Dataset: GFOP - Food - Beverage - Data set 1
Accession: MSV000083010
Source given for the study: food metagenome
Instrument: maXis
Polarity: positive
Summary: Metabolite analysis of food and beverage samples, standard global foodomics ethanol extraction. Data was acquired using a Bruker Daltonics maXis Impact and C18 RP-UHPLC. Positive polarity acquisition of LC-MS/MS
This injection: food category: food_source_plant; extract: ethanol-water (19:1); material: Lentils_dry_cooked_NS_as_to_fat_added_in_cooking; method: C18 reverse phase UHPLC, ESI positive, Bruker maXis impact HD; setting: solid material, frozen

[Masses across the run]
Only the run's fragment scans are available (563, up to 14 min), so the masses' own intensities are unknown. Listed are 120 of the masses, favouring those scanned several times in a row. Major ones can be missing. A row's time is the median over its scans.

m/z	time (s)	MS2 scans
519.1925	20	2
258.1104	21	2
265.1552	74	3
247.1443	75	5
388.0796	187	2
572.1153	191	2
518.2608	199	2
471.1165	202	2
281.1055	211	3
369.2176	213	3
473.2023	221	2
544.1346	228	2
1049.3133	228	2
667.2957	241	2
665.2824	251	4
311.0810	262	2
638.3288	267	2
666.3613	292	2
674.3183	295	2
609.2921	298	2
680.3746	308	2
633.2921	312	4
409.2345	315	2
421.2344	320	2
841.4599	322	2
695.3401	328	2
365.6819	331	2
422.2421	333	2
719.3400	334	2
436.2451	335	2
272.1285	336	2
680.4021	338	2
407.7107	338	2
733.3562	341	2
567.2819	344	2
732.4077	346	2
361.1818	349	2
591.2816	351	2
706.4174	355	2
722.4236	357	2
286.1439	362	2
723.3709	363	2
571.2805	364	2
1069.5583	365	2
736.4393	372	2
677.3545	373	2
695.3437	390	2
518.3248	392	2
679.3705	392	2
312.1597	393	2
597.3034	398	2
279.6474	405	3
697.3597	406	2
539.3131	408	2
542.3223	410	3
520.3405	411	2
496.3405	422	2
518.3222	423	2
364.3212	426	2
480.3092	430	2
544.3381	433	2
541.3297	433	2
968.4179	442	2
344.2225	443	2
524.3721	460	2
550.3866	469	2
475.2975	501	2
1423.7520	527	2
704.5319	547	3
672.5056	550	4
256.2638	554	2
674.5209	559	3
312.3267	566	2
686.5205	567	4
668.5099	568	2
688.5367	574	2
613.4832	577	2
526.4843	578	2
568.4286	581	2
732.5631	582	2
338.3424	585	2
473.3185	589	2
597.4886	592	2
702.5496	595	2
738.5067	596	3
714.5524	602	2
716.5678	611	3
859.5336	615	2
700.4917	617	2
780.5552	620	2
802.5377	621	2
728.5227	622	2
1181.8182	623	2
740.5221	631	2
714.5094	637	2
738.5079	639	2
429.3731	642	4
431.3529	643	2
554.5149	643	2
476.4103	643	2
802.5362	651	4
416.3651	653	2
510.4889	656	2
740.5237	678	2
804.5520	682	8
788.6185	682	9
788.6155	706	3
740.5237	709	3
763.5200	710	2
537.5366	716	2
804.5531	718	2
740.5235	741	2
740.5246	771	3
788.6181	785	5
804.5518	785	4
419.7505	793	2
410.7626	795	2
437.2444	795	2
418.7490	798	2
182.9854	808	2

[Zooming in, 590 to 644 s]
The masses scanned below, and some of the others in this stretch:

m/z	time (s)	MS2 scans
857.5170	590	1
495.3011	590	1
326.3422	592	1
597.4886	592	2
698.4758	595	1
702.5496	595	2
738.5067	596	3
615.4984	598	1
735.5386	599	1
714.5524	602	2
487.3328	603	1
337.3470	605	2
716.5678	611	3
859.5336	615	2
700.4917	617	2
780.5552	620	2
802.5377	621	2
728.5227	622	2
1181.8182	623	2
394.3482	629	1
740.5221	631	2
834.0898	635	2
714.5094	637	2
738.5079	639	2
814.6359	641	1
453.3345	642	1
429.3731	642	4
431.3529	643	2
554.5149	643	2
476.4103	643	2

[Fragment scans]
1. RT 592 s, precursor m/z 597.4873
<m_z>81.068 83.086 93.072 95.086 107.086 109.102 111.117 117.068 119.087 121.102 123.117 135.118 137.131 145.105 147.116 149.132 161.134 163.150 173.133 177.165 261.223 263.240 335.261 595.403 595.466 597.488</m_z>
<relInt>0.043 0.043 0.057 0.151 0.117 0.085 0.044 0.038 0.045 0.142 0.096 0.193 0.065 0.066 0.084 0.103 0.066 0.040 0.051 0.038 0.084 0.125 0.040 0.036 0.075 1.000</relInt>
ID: Likely formula C39H66O5 ([M+H-H2O]+, ion C39H65O4+). Likely class: Glycerolipids.
Peaks:
83.086 C6H11+
95.086 C7H11+
107.086 C8H11+
109.102 C8H13+
111.117 C8H15+
121.102 C9H13+
123.117 C9H15+
135.118 C10H15+
149.132 C11H17+
173.133 C13H17+
177.165 C13H21+
597.488 C39H65O4+ precursor

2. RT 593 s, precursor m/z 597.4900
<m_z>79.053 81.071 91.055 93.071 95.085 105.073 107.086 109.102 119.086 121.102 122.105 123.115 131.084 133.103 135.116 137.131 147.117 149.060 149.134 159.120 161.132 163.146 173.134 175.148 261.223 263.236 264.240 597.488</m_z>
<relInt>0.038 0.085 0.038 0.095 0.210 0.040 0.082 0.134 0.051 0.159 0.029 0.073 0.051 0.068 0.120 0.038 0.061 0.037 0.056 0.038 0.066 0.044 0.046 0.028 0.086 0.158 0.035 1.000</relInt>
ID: Fragments with one fitting formula: 147.117 C11H15+, 119.086 C9H11+, 109.102 C8H13+, 107.086 C8H11+.

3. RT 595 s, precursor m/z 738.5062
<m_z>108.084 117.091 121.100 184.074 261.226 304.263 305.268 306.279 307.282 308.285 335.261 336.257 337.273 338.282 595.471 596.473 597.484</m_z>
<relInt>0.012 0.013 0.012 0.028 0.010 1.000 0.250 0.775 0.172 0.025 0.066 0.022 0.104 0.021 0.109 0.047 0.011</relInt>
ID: Likely formula C41H72NO8P ([M+H]+, ion C41H73NO8P+). Likely class: Glycerophospholipids.
Peaks:
304.263 C20H34NO+
306.279 C20H36NO+
337.273 C21H37O3+
595.471 C32H68O7P+

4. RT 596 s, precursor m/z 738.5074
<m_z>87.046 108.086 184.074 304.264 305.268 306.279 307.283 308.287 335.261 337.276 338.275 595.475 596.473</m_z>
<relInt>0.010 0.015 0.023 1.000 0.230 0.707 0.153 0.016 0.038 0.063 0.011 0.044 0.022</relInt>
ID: Likely formula C41H72NO8P ([M+H]+, ion C41H73NO8P+). Likely class: Glycerophospholipids.
Peaks:
304.264 C20H34NO+
306.279 C20H36NO+
595.475 C39H63O4+

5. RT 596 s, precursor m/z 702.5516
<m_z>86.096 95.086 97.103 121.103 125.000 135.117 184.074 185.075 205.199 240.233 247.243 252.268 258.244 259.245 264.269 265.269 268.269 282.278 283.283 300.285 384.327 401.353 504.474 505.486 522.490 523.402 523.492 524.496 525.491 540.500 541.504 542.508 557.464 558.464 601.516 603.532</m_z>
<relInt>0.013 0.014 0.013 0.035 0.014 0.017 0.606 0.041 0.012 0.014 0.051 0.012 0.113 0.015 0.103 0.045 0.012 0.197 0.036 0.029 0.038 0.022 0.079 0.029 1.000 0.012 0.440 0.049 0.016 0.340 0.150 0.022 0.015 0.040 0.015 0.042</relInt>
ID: Precursor loses C6H10O5 to 540.500, C6H12O6 to 522.490.

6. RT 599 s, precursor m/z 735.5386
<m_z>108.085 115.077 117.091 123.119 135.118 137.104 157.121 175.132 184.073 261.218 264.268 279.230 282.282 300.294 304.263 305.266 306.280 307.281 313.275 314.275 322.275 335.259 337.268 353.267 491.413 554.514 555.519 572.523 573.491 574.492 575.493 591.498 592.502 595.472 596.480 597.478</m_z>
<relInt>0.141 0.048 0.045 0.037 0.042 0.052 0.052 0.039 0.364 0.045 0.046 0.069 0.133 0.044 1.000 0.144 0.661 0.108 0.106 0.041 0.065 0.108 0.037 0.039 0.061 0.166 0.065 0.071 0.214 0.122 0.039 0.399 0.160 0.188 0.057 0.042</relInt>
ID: Unknown.

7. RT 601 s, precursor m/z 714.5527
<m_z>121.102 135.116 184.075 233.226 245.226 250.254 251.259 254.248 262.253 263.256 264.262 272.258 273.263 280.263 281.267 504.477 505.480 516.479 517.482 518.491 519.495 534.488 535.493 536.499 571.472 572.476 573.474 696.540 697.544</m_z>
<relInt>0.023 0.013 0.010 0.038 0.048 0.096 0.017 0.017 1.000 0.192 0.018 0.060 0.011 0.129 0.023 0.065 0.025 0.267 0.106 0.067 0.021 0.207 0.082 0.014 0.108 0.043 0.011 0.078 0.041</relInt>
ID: A weak lead: HexCer 34:2;O3, C40H75NO9, [M+H]+.
Peaks:
245.226 C18H29+
250.254 C17H32N+
262.253 C18H32N+
272.258 C16H34NO2+
280.263 C18H34NO+
504.477 C33H62NO2+
516.479 C34H62NO2+
534.488 C34H64NO3+
571.472 C37H63O4+
696.540 C40H74NO8+ (loss of H2O)

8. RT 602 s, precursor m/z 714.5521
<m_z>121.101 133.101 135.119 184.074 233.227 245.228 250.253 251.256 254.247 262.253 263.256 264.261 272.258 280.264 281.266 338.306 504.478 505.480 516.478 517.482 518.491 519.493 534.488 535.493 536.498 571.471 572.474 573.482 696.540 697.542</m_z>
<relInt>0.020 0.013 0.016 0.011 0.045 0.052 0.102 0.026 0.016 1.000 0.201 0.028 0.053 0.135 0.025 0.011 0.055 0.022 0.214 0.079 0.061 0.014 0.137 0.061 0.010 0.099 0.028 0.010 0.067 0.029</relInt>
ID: A weak lead: HexCer 34:2;O3, C40H75NO9, [M+H]+.
Peaks:
233.227 C17H29+
245.228 C18H29+
250.253 C17H32N+
262.253 C18H32N+
280.264 C18H34NO+
504.478 C33H62NO2+
516.478 C34H62NO2+
534.488 C34H64NO3+
571.471 C37H63O4+
696.540 C40H74NO8+ (loss of H2O)

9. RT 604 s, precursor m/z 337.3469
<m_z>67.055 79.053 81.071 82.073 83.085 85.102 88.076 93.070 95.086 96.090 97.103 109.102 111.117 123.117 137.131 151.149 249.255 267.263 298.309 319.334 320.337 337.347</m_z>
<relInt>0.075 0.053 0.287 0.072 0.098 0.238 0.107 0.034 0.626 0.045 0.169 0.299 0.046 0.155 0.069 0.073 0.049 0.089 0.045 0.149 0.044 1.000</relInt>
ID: Composition C23H45O+; not identified further. This scan alone may not settle the call.

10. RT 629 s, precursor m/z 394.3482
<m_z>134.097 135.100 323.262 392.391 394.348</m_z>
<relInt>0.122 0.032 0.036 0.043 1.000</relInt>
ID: Tentatively DODPA, CC(C)(C)CC(C)(C)c1ccc(Nc2ccc(C(C)(C)CC(C)(C)C)cc2)cc1 (C28H43N, [M+H]+).
Peaks:
134.097 C9H12N+
323.262 C23H33N+•
394.348 C28H44N+ precursor
Possible structures for C28H43N [M+H]+ (probability):
DODPA, CC(C)(C)CC(C)(C)c1ccc(Nc2ccc(C(C)(C)CC(C)(C)C)cc2)cc1 0.56
CCCCCC(C)(C)c1ccc(Nc2ccc(C(C)(C)CCCCC)cc2)cc1 0.05
CCC(C)(C)C(C)(C)c1ccc(Nc2ccc(C(C)(C)C(C)(C)CC)cc2)cc1 0.05
something else 0.34

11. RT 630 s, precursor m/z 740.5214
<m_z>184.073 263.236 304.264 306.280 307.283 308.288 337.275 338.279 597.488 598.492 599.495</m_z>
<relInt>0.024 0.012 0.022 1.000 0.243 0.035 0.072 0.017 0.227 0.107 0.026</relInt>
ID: [M+H]+ of C41H74NO8P; probably LNAPE 18:2/N-18:2, CCCCCC=CCC=CCCCCCCCC(=O)NCCOP(=O)(O)OCC(O)COC(=O)CCCCCCCC=CCC=CCCCCC or a near isomer. Likely class: Glycerophospholipids.
Peaks:
306.280 C20H36NO+
337.275 C21H37O3+

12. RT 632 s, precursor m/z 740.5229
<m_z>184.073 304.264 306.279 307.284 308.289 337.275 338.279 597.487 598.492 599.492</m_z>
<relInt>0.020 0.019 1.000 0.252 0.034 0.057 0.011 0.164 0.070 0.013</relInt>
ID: [M+H]+ of C41H74NO8P; probably LNAPE 18:2/N-18:2, CCCCCC=CCC=CCCCCCCCC(=O)NCCOP(=O)(O)OCC(O)COC(=O)CCCCCCCC=CCC=CCCCCC or a near isomer. Likely class: Glycerophospholipids.
Peaks:
306.279 C20H36NO+
337.275 C21H37O3+

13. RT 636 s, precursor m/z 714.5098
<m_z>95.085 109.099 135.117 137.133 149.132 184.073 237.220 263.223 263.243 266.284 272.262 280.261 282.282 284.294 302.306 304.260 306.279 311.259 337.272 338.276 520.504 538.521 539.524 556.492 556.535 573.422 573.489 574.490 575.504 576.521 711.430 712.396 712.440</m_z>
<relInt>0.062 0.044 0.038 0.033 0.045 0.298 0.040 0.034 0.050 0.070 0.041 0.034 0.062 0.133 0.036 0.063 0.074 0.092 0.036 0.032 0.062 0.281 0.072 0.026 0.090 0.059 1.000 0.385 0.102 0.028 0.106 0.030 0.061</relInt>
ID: Tentative composition C39H73NO8P+. Likely class: Glycerophospholipids.
Peaks:
95.085 C7H11+
149.132 C11H17+
184.073 C5H15NO4P+
266.284 C18H36N+
306.279 C20H36NO+
311.259 C19H35O3+
538.521 C34H68NO3+
573.489 C37H65O4+
575.504 C37H67O4+

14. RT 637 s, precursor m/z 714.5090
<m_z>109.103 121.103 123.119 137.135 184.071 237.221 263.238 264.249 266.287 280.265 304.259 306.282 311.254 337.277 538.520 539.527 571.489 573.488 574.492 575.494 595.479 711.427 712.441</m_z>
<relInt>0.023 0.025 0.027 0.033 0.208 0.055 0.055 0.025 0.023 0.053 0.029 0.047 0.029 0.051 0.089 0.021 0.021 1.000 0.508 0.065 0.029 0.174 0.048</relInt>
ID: Composition C39H73NO8P+; not identified further. Likely class: Glycerophospholipids. This scan alone may not settle the call.
Peaks:
237.221 C16H29O+
280.265 C18H34NO+
538.520 C34H68NO3+
573.488 C37H65O4+

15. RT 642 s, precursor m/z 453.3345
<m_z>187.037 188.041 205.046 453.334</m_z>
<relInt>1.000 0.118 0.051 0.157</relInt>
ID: Tentative composition C28H46NaO3+.
Peaks:
187.037 C9H8NaO3+
453.334 C28H46NaO3+ precursor
Possible structures for C28H46O3 [M+Na]+ (probability):
Cc1c(O)cc2c(c1C=O)OC(C)(CCCC(C)CCCC(C)CCCC(C)C)CC2 0.11
Cc1cc(O)c(C=O)c2c1OC(C)(CCCC(C)CCCC(C)CCCC(C)C)CC2 0.10
CC(=O)c1c(O)ccc2c1OC(C)(CCCC(C)CCCC(C)CCCC(C)C)CC2 0.06
CC(=O)c1cc2c(cc1O)OC(C)(CCCC(C)CCCC(C)CCCC(C)C)CC2 0.04
something else 0.69

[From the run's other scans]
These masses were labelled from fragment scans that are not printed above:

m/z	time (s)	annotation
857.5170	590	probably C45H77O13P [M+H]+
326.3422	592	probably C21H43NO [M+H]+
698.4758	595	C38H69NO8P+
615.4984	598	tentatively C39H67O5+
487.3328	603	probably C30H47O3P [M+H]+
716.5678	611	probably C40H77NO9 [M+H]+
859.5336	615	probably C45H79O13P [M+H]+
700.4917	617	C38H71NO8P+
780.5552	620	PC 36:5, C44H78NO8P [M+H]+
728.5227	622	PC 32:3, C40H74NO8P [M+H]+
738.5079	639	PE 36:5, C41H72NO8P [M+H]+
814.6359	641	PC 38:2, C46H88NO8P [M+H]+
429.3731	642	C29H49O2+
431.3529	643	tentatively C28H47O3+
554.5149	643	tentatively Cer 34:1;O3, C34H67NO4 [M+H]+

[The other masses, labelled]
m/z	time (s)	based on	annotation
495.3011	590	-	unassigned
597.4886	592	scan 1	probably C39H66O5 [M+H-H2O]+
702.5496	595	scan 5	unassigned
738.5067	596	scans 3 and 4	probably C41H72NO8P [M+H]+
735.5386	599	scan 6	unassigned
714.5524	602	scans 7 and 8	tentatively HexCer 34:2;O3, C40H75NO9 [M+H]+
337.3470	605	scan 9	probably C23H45O+
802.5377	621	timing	probably [M+Na]+ of the molecule that gives 780.5552 (PC 36:5)
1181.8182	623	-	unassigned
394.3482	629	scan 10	tentatively DODPA, C28H43N [M+H]+, usually a lab contaminant
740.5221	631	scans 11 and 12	likely LNAPE 18:2/N-18:2 or an isomer, C41H74NO8P [M+H]+
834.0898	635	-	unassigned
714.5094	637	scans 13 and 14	tentatively C39H73NO8P+
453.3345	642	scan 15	tentatively C28H46NaO3+
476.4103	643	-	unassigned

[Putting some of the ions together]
- At 620 s, 2 masses probably come from one molecule, PC 36:5 (C44H78NO8P): 780.5552 [M+H]+ and 802.5377 [M+Na]+.